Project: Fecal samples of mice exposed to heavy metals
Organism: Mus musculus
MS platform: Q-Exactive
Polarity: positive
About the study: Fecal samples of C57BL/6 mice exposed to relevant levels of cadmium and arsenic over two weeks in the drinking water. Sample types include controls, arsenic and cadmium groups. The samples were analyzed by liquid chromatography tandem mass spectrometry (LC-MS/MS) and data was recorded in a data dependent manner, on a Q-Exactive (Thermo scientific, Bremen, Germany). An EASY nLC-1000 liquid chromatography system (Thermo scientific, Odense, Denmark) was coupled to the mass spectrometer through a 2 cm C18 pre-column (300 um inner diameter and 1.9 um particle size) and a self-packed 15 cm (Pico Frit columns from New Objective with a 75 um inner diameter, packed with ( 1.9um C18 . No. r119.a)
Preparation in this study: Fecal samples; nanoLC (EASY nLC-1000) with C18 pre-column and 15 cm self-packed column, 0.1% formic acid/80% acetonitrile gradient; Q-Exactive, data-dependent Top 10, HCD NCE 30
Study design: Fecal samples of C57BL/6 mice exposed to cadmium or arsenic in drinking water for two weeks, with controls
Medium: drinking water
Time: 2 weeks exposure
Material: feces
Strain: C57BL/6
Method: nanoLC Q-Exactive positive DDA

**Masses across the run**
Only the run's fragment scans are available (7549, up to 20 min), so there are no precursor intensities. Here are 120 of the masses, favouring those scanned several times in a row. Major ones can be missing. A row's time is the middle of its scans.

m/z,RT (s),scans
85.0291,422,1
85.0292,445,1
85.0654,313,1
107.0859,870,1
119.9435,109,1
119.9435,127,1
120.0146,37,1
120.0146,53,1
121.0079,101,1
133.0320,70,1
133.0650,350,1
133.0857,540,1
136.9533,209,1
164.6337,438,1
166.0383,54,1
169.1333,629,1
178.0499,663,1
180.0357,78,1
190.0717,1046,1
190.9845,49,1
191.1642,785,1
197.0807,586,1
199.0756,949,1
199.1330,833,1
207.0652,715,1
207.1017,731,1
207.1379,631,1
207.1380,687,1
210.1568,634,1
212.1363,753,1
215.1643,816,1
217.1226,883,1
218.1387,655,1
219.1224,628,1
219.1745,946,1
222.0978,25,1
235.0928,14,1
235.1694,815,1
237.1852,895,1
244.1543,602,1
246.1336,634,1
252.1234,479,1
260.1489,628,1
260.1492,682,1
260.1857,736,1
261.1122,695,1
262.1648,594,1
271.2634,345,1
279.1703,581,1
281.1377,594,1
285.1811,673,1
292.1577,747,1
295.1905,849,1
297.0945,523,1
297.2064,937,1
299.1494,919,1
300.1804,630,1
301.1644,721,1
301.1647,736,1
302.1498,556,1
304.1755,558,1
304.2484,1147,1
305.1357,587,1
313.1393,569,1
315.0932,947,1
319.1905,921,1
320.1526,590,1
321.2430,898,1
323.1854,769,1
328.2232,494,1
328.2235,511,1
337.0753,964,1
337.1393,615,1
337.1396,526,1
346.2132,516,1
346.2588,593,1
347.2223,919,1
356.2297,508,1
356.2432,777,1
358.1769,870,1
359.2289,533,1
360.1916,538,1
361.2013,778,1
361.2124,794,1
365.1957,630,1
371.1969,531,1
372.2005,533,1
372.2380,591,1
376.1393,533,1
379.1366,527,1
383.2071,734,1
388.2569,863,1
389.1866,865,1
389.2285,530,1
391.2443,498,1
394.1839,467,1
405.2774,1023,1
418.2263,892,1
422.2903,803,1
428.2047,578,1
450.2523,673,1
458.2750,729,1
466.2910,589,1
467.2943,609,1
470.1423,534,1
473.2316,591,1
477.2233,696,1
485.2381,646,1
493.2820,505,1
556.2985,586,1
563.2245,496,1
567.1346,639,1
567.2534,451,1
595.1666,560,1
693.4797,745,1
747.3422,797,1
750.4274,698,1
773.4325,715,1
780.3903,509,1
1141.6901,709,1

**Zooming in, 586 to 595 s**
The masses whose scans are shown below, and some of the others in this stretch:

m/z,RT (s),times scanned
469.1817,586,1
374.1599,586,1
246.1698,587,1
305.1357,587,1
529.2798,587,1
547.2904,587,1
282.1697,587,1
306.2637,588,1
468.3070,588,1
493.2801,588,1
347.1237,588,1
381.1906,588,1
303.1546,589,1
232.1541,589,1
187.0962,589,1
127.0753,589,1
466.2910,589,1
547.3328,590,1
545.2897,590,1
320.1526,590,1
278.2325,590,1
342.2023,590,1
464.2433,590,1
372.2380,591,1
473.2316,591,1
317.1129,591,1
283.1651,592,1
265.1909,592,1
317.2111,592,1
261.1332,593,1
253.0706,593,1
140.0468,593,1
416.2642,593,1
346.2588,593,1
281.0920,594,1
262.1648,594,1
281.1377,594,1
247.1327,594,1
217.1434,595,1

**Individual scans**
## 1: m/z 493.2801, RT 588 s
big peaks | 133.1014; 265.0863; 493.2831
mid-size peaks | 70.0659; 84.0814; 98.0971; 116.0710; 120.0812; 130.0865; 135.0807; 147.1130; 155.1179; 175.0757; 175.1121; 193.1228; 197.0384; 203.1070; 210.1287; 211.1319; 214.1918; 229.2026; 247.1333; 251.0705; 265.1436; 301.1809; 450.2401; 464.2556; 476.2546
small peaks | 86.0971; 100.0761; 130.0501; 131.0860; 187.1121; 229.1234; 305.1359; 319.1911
Ion formula probably C28H37N4O4+. This scan alone may not settle the call.
Structure candidates for C28H36N4O4 [M+H]+, most likely first: O=C1C2c3cc(ccc3OC2c2ccc(O)cc2)C2CC(O)=NCCCN1CCCCNCCCN2 0.18 | O=C1CC2NCCCNCCCCN(CCCN1)C(=O)C=Cc1ccc(O)c(c1)Oc1ccc2cc1 0.07 | O=C1CC2NCCCNCCCCN(CCCN1)C(=O)C1c3c(cccc32)OC1c1ccc(O)cc1 0.03 | not listed 0.72
Peaks: 70.0659 C4H8N+ | 84.0814 C5H10N+ | 86.0971 C5H12N+ | 98.0971 C6H12N+ | 100.0761 C5H10NO+ | 116.0710 C5H10NO2+ | 120.0812 C8H10N+ | 130.0501 C5H8NO3+ | 130.0865 C6H12NO2+ | 131.0860 C10H11+ | 133.1014 C10H13+ | 135.0807 C9H11O+ | 147.1130 C6H15N2O2+ | 155.1179 C8H15N2O+ | 175.0757 C11H11O2+ | 175.1121 C12H15O+ | 187.1121 C13H15O+ | 193.1228 C12H17O2+ | 203.1070 C13H15O2+ | 210.1287 C15H16N+ | 211.1319 C10H17N3O2+• | 214.1918 C11H24N3O+ | 229.1234 C15H17O2+ | 229.2026 C11H25N4O+ | 247.1333 C15H19O3+ | 251.0705 C16H11O3+ | 265.0863 C17H13O3+ | 265.1436 C15H21O4+ | 301.1809 C19H25O3+ loss of C9H12N4O | 319.1911 C19H27O4+ loss of C9H10N4 | 450.2401 C26H32N3O4+ loss of C2H5N | 464.2556 C27H34N3O4+ loss of CH3N | 476.2546 C28H34N3O4+ loss of NH3 | 493.2831 precursor

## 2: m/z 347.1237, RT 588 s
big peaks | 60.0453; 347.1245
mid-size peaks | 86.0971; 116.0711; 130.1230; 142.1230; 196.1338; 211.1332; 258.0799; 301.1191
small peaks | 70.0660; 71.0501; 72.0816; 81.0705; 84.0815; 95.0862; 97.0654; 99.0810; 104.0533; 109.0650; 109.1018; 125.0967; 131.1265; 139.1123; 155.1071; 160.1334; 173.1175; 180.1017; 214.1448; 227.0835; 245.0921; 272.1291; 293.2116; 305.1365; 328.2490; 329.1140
Ion formula probably C17H19N2O6+.
Peaks: 60.0453 C2H6NO+ | 70.0660 C4H8N+ | 71.0501 C4H7O+ | 72.0816 C4H10N+ | 81.0705 C6H9+ | 84.0815 C5H10N+ | 86.0971 C5H12N+ | 95.0862 C7H11+ | 97.0654 C6H9O+ | 99.0810 C6H11O+ | 109.0650 C7H9O+ | 109.1018 C8H13+ | 116.0711 C5H10NO2+ | 125.0967 C8H13O+ | 139.1123 C9H15O+ | 155.1071 C9H15O2+ loss of C8H4N2O4 | 180.1017 C10H14NO2+ loss of C7H5NO4 | 227.0835 C13H11N2O2+ loss of C4H8O4 | 245.0921 C13H13N2O3+ loss of C4H6O3 | 258.0799 C17H10N2O+• | 272.1291 C16H18NO3+ loss of CHNO3 | 301.1191 C16H17N2O4+ loss of CH2O2 | 329.1140 C17H17N2O5+ loss of H2O | 347.1245 precursor

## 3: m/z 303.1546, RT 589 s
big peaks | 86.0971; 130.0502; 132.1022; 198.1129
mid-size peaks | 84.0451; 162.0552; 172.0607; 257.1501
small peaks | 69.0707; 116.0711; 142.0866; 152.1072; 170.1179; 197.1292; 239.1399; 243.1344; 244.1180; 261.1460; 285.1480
C13H23N2O6+; most likely C13H22N2O6 as [M+H]+. No structure assigned. Likely class: Carboxylic acids and derivatives.
Structure candidates for C13H22N2O6 [M+H]+, most likely first: CC(=O)NC(CCC(=O)NC(CC(C)C)C(=O)O)C(=O)O (in silico) 0.19 | not listed 0.81
Peaks: 84.0451 C4H6NO+ | 86.0971 C5H12N+ | 116.0711 C5H10NO2+ loss of C8H13NO4 | 130.0502 C5H8NO3+ loss of C8H15NO3 | 132.1022 C6H14NO2+ loss of C7H9NO4 | 162.0552 C9H8NO2+ | 170.1179 C9H16NO2+ loss of C4H7NO4 | 172.0607 C7H10NO4+ loss of C6H13NO2 | 197.1292 C10H17N2O2+ loss of C3H6O4 | 198.1129 C10H16NO3+ loss of C3H7NO3 | 243.1344 C11H19N2O4+ loss of C2H4O2 | 257.1501 C12H21N2O4+ loss of CH2O2 | 261.1460 C11H21N2O5+ loss of C2H2O

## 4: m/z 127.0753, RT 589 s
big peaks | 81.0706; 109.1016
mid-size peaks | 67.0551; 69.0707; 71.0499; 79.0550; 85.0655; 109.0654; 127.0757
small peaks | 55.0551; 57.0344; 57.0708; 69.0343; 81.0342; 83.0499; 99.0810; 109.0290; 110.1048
C7H11O2+; most likely C7H10O2 as [M+H]+. No structure assigned.
Peaks: 57.0344 C3H5O+ loss of C4H6O | 67.0551 C5H7+ loss of C2H4O2 | 69.0707 C5H9+ loss of C2H2O2 | 71.0499 C4H7O+ loss of C3H4O | 79.0550 C6H7+ loss of CH4O2 | 81.0342 C5H5O+ loss of C2H6O | 81.0706 C6H9+ loss of CH2O2 | 85.0655 C5H9O+ loss of C2H2O | 99.0810 C6H11O+ loss of CO | 109.0654 C7H9O+ loss of H2O | 127.0757 precursor

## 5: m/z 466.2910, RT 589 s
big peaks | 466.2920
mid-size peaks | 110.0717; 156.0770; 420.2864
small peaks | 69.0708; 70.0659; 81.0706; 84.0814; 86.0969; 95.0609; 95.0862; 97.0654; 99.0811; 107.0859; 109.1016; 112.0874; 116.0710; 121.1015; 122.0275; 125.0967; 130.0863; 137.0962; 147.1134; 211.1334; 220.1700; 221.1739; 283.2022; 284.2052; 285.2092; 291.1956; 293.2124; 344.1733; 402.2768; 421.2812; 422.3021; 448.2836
C24H40N3O6+; most likely C24H39N3O6 as [M+H]+. No structure assigned. Likely class: Carboxylic acids and derivatives. This scan alone may not settle the call.
Peaks: 70.0659 C4H8N+ | 81.0706 C6H9+ | 84.0814 C5H10N+ | 86.0969 C5H12N+ | 95.0609 C5H7N2+ | 99.0811 C6H11O+ | 110.0717 C5H8N3+ | 112.0874 C5H10N3+ | 116.0710 C5H10NO2+ | 130.0863 C6H12NO2+ | 137.0962 C9H13O+ | 147.1134 C6H15N2O2+ | 156.0770 C6H10N3O2+ | 220.1700 C14H22NO+ | 283.2022 C15H27N2O3+ loss of C9H13NO3 | 293.2124 C18H29O3+ loss of C6H11N3O3 | 402.2768 C23H36N3O3+ loss of CH2O2 + H2O | 420.2864 C23H38N3O4+ loss of CH2O2 | 422.3021 C23H40N3O4+ loss of CO2 | 448.2836 C24H38N3O5+ loss of H2O | 466.2920 precursor

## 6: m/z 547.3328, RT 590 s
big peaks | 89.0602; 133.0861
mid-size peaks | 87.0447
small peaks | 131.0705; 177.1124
[M+H]+ of C24H50O13, probably dodecaethylene glycol, OCCOCCOCCOCCOCCOCCOCCOCCOCCOCCOCCOCCO. Likely class: Organooxygen compounds.
Structure candidates for C24H50O13 [M+H]+, most likely first: dodecaethylene glycol, OCCOCCOCCOCCOCCOCCOCCOCCOCCOCCOCCOCCO 0.84 | not listed 0.16
Peaks: 87.0447 C4H7O2+ | 89.0602 C4H9O2+ (*CCOCCO) | 133.0861 C6H13O3+ (*CCOCCOCCO)

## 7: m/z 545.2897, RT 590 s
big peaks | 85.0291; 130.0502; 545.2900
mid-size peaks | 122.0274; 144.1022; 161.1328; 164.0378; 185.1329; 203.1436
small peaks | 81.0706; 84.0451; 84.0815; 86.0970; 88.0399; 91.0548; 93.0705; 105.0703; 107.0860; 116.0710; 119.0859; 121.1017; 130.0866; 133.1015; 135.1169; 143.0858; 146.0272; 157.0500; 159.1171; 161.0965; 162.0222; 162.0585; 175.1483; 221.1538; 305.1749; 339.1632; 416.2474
Formula candidates: C26H45N2O8S+ 0.22. Fragments with one fitting formula: 161.1328 C12H17+, 159.1171 C12H15+, 130.0502 C5H8NO3+, 119.0859 C9H11+, 93.0705 C7H9+, 88.0399 C3H6NO2+, 85.0291 C4H5O2+, 84.0451 C4H6NO+.

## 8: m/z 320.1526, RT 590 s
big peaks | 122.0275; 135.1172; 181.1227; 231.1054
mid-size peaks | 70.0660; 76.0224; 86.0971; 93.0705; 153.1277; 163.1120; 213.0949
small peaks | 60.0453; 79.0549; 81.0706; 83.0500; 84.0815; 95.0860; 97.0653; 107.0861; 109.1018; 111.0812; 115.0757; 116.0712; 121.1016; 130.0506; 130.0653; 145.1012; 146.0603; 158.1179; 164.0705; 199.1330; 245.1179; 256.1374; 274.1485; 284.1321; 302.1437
C14H26NO5S+; most likely C14H25NO5S as [M+H]+. No structure assigned. Likely class: Carboxylic acids and derivatives.
Structure candidates for C14H25NO5S [M+H]+, most likely first: NC(CSC(CC=O)CCCCCCCC(=O)O)C(=O)O (in silico) 0.08 | NC(CSCCC(=O)CCCCCCCC(=O)O)C(=O)O (in silico) 0.05 | not listed 0.87
Peaks: 60.0453 C2H6NO+ | 70.0660 C4H8N+ | 76.0224 C2H6NS+ | 79.0549 C6H7+ | 81.0706 C6H9+ | 83.0500 C5H7O+ | 84.0815 C5H10N+ | 86.0971 C5H12N+ | 93.0705 C7H9+ | 95.0860 C7H11+ | 97.0653 C6H9O+ | 107.0861 C8H11+ | 109.1018 C8H13+ | 111.0812 C7H11O+ | 115.0757 C6H11O2+ | 116.0712 C5H10NO2+ | 121.1016 C9H13+ loss of C5H13NO5S | 122.0275 C3H8NO2S+ loss of C11H18O3 | 130.0506 C5H8NO3+ loss of C9H18O2S | 130.0653 C9H8N+ | 135.1172 C10H15+ loss of C4H11NO5S | 145.1012 C11H13+ | 146.0603 C9H8NO+ | 153.1277 C10H17O+ loss of C4H9NO4S | 158.1179 C8H16NO2+ loss of C6H10O3S | 163.1120 C11H15O+ | 164.0705 C9H10NO2+ | 181.1227 C11H17O2+ loss of C3H9NO3S | 199.1330 C11H19O3+ loss of C3H7NO2S | 213.0949 C11H17O2S+ loss of C3H9NO3 | 231.1054 C11H19O3S+ loss of C3H7NO2 | 256.1374 C13H22NO2S+ loss of CH2O2 + H2O | 274.1485 C13H24NO3S+ loss of CH2O2 | 284.1321 C14H22NO3S+ loss of 2 H2O | 302.1437 C14H24NO4S+ loss of H2O

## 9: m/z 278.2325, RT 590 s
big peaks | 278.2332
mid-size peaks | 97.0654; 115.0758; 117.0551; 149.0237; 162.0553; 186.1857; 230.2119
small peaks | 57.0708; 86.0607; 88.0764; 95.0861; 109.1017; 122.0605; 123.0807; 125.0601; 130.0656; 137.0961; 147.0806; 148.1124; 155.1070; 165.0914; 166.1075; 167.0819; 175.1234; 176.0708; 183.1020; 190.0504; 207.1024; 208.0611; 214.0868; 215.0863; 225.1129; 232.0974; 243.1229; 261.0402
Ion formula probably C14H32NO4+. This scan alone may not settle the call.

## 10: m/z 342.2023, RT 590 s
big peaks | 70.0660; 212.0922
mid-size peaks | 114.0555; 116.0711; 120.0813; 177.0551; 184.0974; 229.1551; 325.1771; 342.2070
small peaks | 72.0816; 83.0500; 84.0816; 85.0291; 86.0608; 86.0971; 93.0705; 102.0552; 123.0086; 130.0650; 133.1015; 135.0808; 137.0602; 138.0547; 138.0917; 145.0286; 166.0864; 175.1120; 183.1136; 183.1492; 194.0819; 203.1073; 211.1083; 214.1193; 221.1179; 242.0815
C16H28N3O5+; most likely C16H27N3O5 as [M+H]+. No structure assigned. Likely class: Carboxylic acids and derivatives.
Peaks: 70.0660 C4H8N+ | 84.0816 C5H10N+ | 86.0971 C5H12N+ | 114.0555 C5H8NO2+ | 116.0711 C5H10NO2+ | 120.0813 C8H10N+ | 138.0917 C8H12NO+ | 145.0286 C9H5O2+ | 166.0864 C9H12NO2+ loss of C7H16N2O3 | 175.1120 C12H15O+ loss of C4H13N3O4 | 177.0551 C10H9O3+ | 183.1136 C9H15N2O2+ loss of C7H13NO3 | 183.1492 C10H19N2O+ loss of C6H9NO4 | 184.0974 C9H14NO3+ loss of C7H14N2O2 | 211.1083 C10H15N2O3+ loss of C6H13NO2 | 212.0922 C10H14NO4+ loss of C6H14N2O | 221.1179 C13H17O3+ loss of C3H11N3O2 | 229.1551 C11H21N2O3+ loss of C5H7NO2 | 325.1771 C16H25N2O5+ loss of NH3 | 342.2070 precursor

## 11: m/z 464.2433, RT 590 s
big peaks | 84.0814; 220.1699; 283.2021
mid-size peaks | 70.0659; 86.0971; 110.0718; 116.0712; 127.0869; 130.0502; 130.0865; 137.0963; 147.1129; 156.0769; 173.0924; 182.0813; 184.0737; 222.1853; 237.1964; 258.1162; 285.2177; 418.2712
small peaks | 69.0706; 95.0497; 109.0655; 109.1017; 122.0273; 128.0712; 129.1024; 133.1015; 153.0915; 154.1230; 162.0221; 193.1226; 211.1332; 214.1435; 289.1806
Fragments with one fitting formula: 173.0924 C7H13N2O3+, 156.0769 C6H10N3O2+, 147.1129 C6H15N2O2+, 133.1015 C10H13+, 130.0502 C5H8NO3+, 128.0712 C6H10NO2+, 116.0712 C5H10NO2+, 110.0718 C5H8N3+, 109.0655 C7H9O+, 95.0497 C6H7O+, 86.0971 C5H12N+, 84.0814 C5H10N+, 70.0659 C4H8N+, 69.0706 C5H9+.

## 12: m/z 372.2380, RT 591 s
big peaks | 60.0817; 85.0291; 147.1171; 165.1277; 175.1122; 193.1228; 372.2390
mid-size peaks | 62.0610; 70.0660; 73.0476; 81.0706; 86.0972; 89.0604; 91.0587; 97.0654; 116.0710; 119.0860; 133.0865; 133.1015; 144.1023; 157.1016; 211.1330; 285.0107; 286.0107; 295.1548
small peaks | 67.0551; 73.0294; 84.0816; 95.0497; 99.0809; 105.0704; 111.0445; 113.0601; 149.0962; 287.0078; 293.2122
[M+H]+ of CAR 12:2;O2, C19H33NO6 (rule-based lipid annotation). The places of the oxygens and of any double bond are not determined.
Peaks: 60.0817 C3H10N+ | 62.0610 C2H8NO+ | 67.0551 C5H7+ | 70.0660 C4H8N+ | 73.0294 C3H5O2+ | 81.0706 C6H9+ | 84.0816 C5H10N+ | 85.0291 C4H5O2+ | 86.0972 C5H12N+ | 89.0604 C4H9O2+ | 95.0497 C6H7O+ | 97.0654 C6H9O+ | 99.0809 C6H11O+ | 105.0704 C8H9+ | 111.0445 C6H7O2+ | 113.0601 C6H9O2+ | 116.0710 C5H10NO2+ | 119.0860 C9H11+ | 133.0865 C6H13O3+ | 133.1015 C10H13+ | 144.1023 C7H14NO2+ | 147.1171 C11H15+ | 149.0962 C10H13O+ | 157.1016 C12H13+ | 165.1277 C11H17O+ | 175.1122 C12H15O+ | 193.1228 C12H17O2+ loss of C7H17NO4 | 211.1330 C12H19O3+ loss of C7H15NO3 | 293.2122 C18H29O3+ loss of CH5NO3 | 295.1548 C16H23O5+ | 372.2390 precursor

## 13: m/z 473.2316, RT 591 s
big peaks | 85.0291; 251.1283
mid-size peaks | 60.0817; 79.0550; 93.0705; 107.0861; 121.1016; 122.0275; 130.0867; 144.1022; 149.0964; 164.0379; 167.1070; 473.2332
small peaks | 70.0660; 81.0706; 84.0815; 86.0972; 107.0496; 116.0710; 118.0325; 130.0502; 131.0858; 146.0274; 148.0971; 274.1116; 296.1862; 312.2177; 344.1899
Ion formula probably C22H37N2O7S+.
Structure candidates for C22H36N2O7S [M+H]+, most likely first: CCC=CCC=CC(CC(=O)OC(CC(=O)[O-])C[N+](C)(C)C)SCC(NC(C)=O)C(=O)O (in silico) 0.13 | not listed 0.87
Peaks: 60.0817 C3H10N+ | 70.0660 C4H8N+ | 79.0550 C6H7+ | 84.0815 C5H10N+ | 85.0291 C4H5O2+ | 86.0972 C5H12N+ | 93.0705 C7H9+ | 107.0861 C8H11+ | 121.1016 C9H13+ | 122.0275 C3H8NO2S+ | 130.0502 C5H8NO3+ | 130.0867 C6H12NO2+ | 144.1022 C7H14NO2+ | 149.0964 C10H13O+ | 164.0379 C5H10NO3S+ | 167.1070 C10H15O2+ | 251.1283 C14H19O4+ | 296.1862 C16H26NO4+ loss of C6H11NO3S | 473.2332 precursor

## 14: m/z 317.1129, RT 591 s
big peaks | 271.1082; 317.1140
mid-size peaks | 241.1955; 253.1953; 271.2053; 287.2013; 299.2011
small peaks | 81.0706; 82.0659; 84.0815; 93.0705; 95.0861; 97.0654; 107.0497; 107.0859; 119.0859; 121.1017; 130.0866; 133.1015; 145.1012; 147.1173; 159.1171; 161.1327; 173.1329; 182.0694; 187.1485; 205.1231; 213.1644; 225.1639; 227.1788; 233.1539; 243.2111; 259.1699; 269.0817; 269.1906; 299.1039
Formula candidates: C16H17N2O5+ 0.74. If right, neutral C16H16N2O5, [M+H]+. Under C16H17N2O5+: fragments: 299.1039 C16H15N2O4+, 271.1082 C15H15N2O3+, 159.1171 C12H15+, 107.0859 C8H11+, 107.0497 C7H7O+, 95.0861 C7H11+, 82.0659 C5H8N+. Mass differences fit CH2O2 to 271.1082.

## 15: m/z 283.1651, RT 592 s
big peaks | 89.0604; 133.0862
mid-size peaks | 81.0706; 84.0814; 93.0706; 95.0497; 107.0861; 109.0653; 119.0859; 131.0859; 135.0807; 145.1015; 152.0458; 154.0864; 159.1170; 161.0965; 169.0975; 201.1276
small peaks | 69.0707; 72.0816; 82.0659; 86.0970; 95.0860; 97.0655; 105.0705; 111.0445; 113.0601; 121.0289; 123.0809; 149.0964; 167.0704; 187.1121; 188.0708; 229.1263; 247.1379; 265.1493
Formula candidates: C14H23N2O4+ 0.61. If right, neutral C14H22N2O4, [M+H]+. Under C14H23N2O4+: peaks explained: 188.0708 C11H10NO2+, 187.1121 C13H15O+, 169.0975 C8H13N2O2+, 167.0704 C9H11O3+, 161.0965 C11H13O+, 159.1170 C12H15+, 154.0864 C8H12NO2+, 149.0964 C10H13O+, 145.1015 C11H13+, 135.0807 C9H11O+, 131.0859 C10H11+, 123.0809 C8H11O+, 121.0289 C7H5O2+, 119.0859 C9H11+, 113.0601 C6H9O2+, 111.0445 C6H7O2+, 109.0653 C7H9O+, 107.0861 C8H11+, 105.0705 C8H9+, 97.0655 C6H9O+, 95.0860 C7H11+, 95.0497 C6H7O+, 93.0706 C7H9+, 86.0970 C5H12N+, 84.0814 C5H10N+, 82.0659 C5H8N+, 81.0706 C6H9+, 72.0816 C4H10N+, 69.0707 C5H9+.

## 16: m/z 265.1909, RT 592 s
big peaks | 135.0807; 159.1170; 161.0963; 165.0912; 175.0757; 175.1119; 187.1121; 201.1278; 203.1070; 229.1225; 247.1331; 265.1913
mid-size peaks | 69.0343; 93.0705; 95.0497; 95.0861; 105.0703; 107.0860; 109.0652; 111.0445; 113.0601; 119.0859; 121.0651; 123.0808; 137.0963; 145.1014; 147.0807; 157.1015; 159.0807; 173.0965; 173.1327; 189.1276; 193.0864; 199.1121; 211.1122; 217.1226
Formula candidates: C15H25N2O2+ 0.19. Fragments with one fitting formula: 173.1327 C13H17+, 159.1170 C12H15+, 145.1014 C11H13+, 123.0808 C8H11O+, 121.0651 C8H9O+, 119.0859 C9H11+, 113.0601 C6H9O2+, 111.0445 C6H7O2+, 109.0652 C7H9O+, 107.0860 C8H11+, 105.0703 C8H9+, 95.0861 C7H11+, 95.0497 C6H7O+, 93.0705 C7H9+, 69.0343 C4H5O+.

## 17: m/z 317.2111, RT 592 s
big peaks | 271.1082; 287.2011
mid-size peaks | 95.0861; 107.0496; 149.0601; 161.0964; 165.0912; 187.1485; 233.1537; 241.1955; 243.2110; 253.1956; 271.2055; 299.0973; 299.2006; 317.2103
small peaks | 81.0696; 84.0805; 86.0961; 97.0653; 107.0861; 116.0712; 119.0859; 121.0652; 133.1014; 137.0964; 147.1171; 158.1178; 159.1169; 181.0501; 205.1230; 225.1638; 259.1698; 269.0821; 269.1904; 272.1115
Composition C20H29O3+; not identified further.
Structure candidates for C20H28O3 [M+H]+, most likely first: Gibberellin A12 aldehyde, C=C1CC23CC1CCC2C1(C)CCCC(C)(C(=O)O)C1C3C=O 0.19 | not listed 0.81
Peaks: 81.0696 C6H9+ | 95.0861 C7H11+ | 97.0653 C6H9O+ | 107.0496 C7H7O+ | 107.0861 C8H11+ | 119.0859 C9H11+ loss of C11H18O3 | 121.0652 C8H9O+ loss of C12H20O2 | 133.1014 C10H13+ loss of C10H16O3 | 137.0964 C9H13O+ loss of C11H16O2 | 147.1171 C11H15+ loss of C9H14O3 | 149.0601 C9H9O2+ loss of C11H20O | 159.1169 C12H15+ loss of C8H14O3 | 161.0964 C11H13O+ loss of C9H16O2 | 165.0912 C10H13O2+ loss of C10H16O | 187.1485 C14H19+ loss of C6H10O3 | 205.1230 C13H17O2+ loss of C7H12O | 225.1638 C17H21+ loss of C3H8O3 | 233.1537 C15H21O2+ loss of C5H8O | 241.1955 C18H25+ loss of C2H4O3 | 243.2110 C18H27+ loss of C2H2O3 | 253.1956 C19H25+ loss of CH2O2 + H2O | 259.1698 C17H23O2+ loss of C3H6O | 269.1904 C19H25O+ loss of CH4O2 | 271.2055 C19H27O+ loss of CH2O2 | 287.2011 C19H27O2+ loss of CH2O | 299.2006 C20H27O2+ loss of H2O | 317.2103 precursor

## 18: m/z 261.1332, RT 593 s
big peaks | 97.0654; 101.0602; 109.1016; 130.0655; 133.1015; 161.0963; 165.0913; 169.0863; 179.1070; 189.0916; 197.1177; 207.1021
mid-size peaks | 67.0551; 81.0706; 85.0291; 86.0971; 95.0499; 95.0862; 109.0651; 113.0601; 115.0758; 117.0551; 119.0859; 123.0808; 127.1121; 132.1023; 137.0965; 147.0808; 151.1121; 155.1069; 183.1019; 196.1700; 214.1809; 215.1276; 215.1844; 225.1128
Mass differences fit 2 H2O to 225.1128, 3 H2O to 207.1021, CH2O2 + H2O to 197.1177, C6H10O4 to 115.0758. Fragments with one fitting formula: 132.1023 C6H14NO2+, 130.0655 C9H8N+, 123.0808 C8H11O+, 117.0551 C5H9O3+, 115.0758 C6H11O2+, 113.0601 C6H9O2+, 109.1016 C8H13+, 109.0651 C7H9O+, 101.0602 C5H9O2+, 97.0654 C6H9O+, 95.0862 C7H11+, 95.0499 C6H7O+, 86.0971 C5H12N+, 85.0291 C4H5O2+, 81.0706 C6H9+, 67.0551 C5H7+.

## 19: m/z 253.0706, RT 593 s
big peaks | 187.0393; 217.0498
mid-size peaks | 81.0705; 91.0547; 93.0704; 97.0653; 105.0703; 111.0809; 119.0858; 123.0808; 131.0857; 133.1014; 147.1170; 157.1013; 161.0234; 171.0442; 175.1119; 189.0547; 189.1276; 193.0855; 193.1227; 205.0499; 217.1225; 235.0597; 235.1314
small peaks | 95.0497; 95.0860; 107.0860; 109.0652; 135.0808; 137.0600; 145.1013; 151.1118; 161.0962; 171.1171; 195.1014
Composition C12H13O6+; not identified further.
Peaks: 81.0705 C6H9+ loss of C6H4O6 | 91.0547 C7H7+ loss of C5H6O6 | 93.0704 C7H9+ loss of C5H4O6 | 95.0497 C6H7O+ loss of C6H6O5 | 97.0653 C6H9O+ loss of C6H4O5 | 105.0703 C8H9+ loss of C4H4O6 | 107.0860 C8H11+ loss of C4H2O6 | 109.0652 C7H9O+ loss of C5H4O5 | 119.0858 C9H11+ loss of C3H2O6 | 123.0808 C8H11O+ loss of C4H2O5 | 131.0857 C10H11+ loss of C2H2O6 | 135.0808 C9H11O+ loss of C3H2O5 | 137.0600 C8H9O2+ loss of C4H4O4 | 161.0234 C9H5O3+ loss of C3H8O3 | 171.0442 C11H7O2+ | 187.0393 C11H7O3+ | 189.0547 C11H9O3+ loss of CH2O2 + H2O | 205.0499 C11H9O4+ loss of CH4O2 | 217.0498 C12H9O4+ loss of 2 H2O

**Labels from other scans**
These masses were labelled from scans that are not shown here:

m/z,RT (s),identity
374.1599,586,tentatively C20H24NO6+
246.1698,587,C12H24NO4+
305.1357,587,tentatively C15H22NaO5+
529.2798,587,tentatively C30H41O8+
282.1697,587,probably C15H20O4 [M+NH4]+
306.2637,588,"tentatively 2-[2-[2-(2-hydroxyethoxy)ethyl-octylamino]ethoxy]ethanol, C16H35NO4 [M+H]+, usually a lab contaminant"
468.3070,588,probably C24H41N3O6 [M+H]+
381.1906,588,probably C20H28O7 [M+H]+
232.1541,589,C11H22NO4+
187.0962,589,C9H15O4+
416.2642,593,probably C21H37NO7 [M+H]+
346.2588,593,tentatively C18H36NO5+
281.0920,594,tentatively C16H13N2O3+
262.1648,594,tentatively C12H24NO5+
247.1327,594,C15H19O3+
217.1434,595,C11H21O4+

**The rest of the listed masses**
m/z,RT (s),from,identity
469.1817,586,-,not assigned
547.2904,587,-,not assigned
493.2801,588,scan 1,tentatively C28H37N4O4+
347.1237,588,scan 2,tentatively C17H19N2O6+
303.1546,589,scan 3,probably C13H22N2O6 [M+H]+
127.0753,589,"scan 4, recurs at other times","probably C7H10O2 [M+H]+ (perhaps background, or a peak's tail)"
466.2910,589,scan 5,probably C24H39N3O6 [M+H]+
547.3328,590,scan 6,"likely dodecaethylene glycol, C24H50O13 [M+H]+, usually a lab contaminant"
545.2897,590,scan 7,not assigned
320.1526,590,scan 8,probably C14H25NO5S [M+H]+
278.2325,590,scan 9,tentatively C14H32NO4+
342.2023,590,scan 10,probably C16H27N3O5 [M+H]+
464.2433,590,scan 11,not assigned
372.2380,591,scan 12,"CAR 12:2;O2, C19H33NO6 [M+H]+"
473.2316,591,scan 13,tentatively C22H37N2O7S+
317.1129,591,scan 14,not assigned
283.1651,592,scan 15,not assigned
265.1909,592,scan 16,not assigned
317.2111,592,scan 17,C20H29O3+
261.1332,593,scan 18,not assigned
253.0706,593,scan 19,C12H13O6+
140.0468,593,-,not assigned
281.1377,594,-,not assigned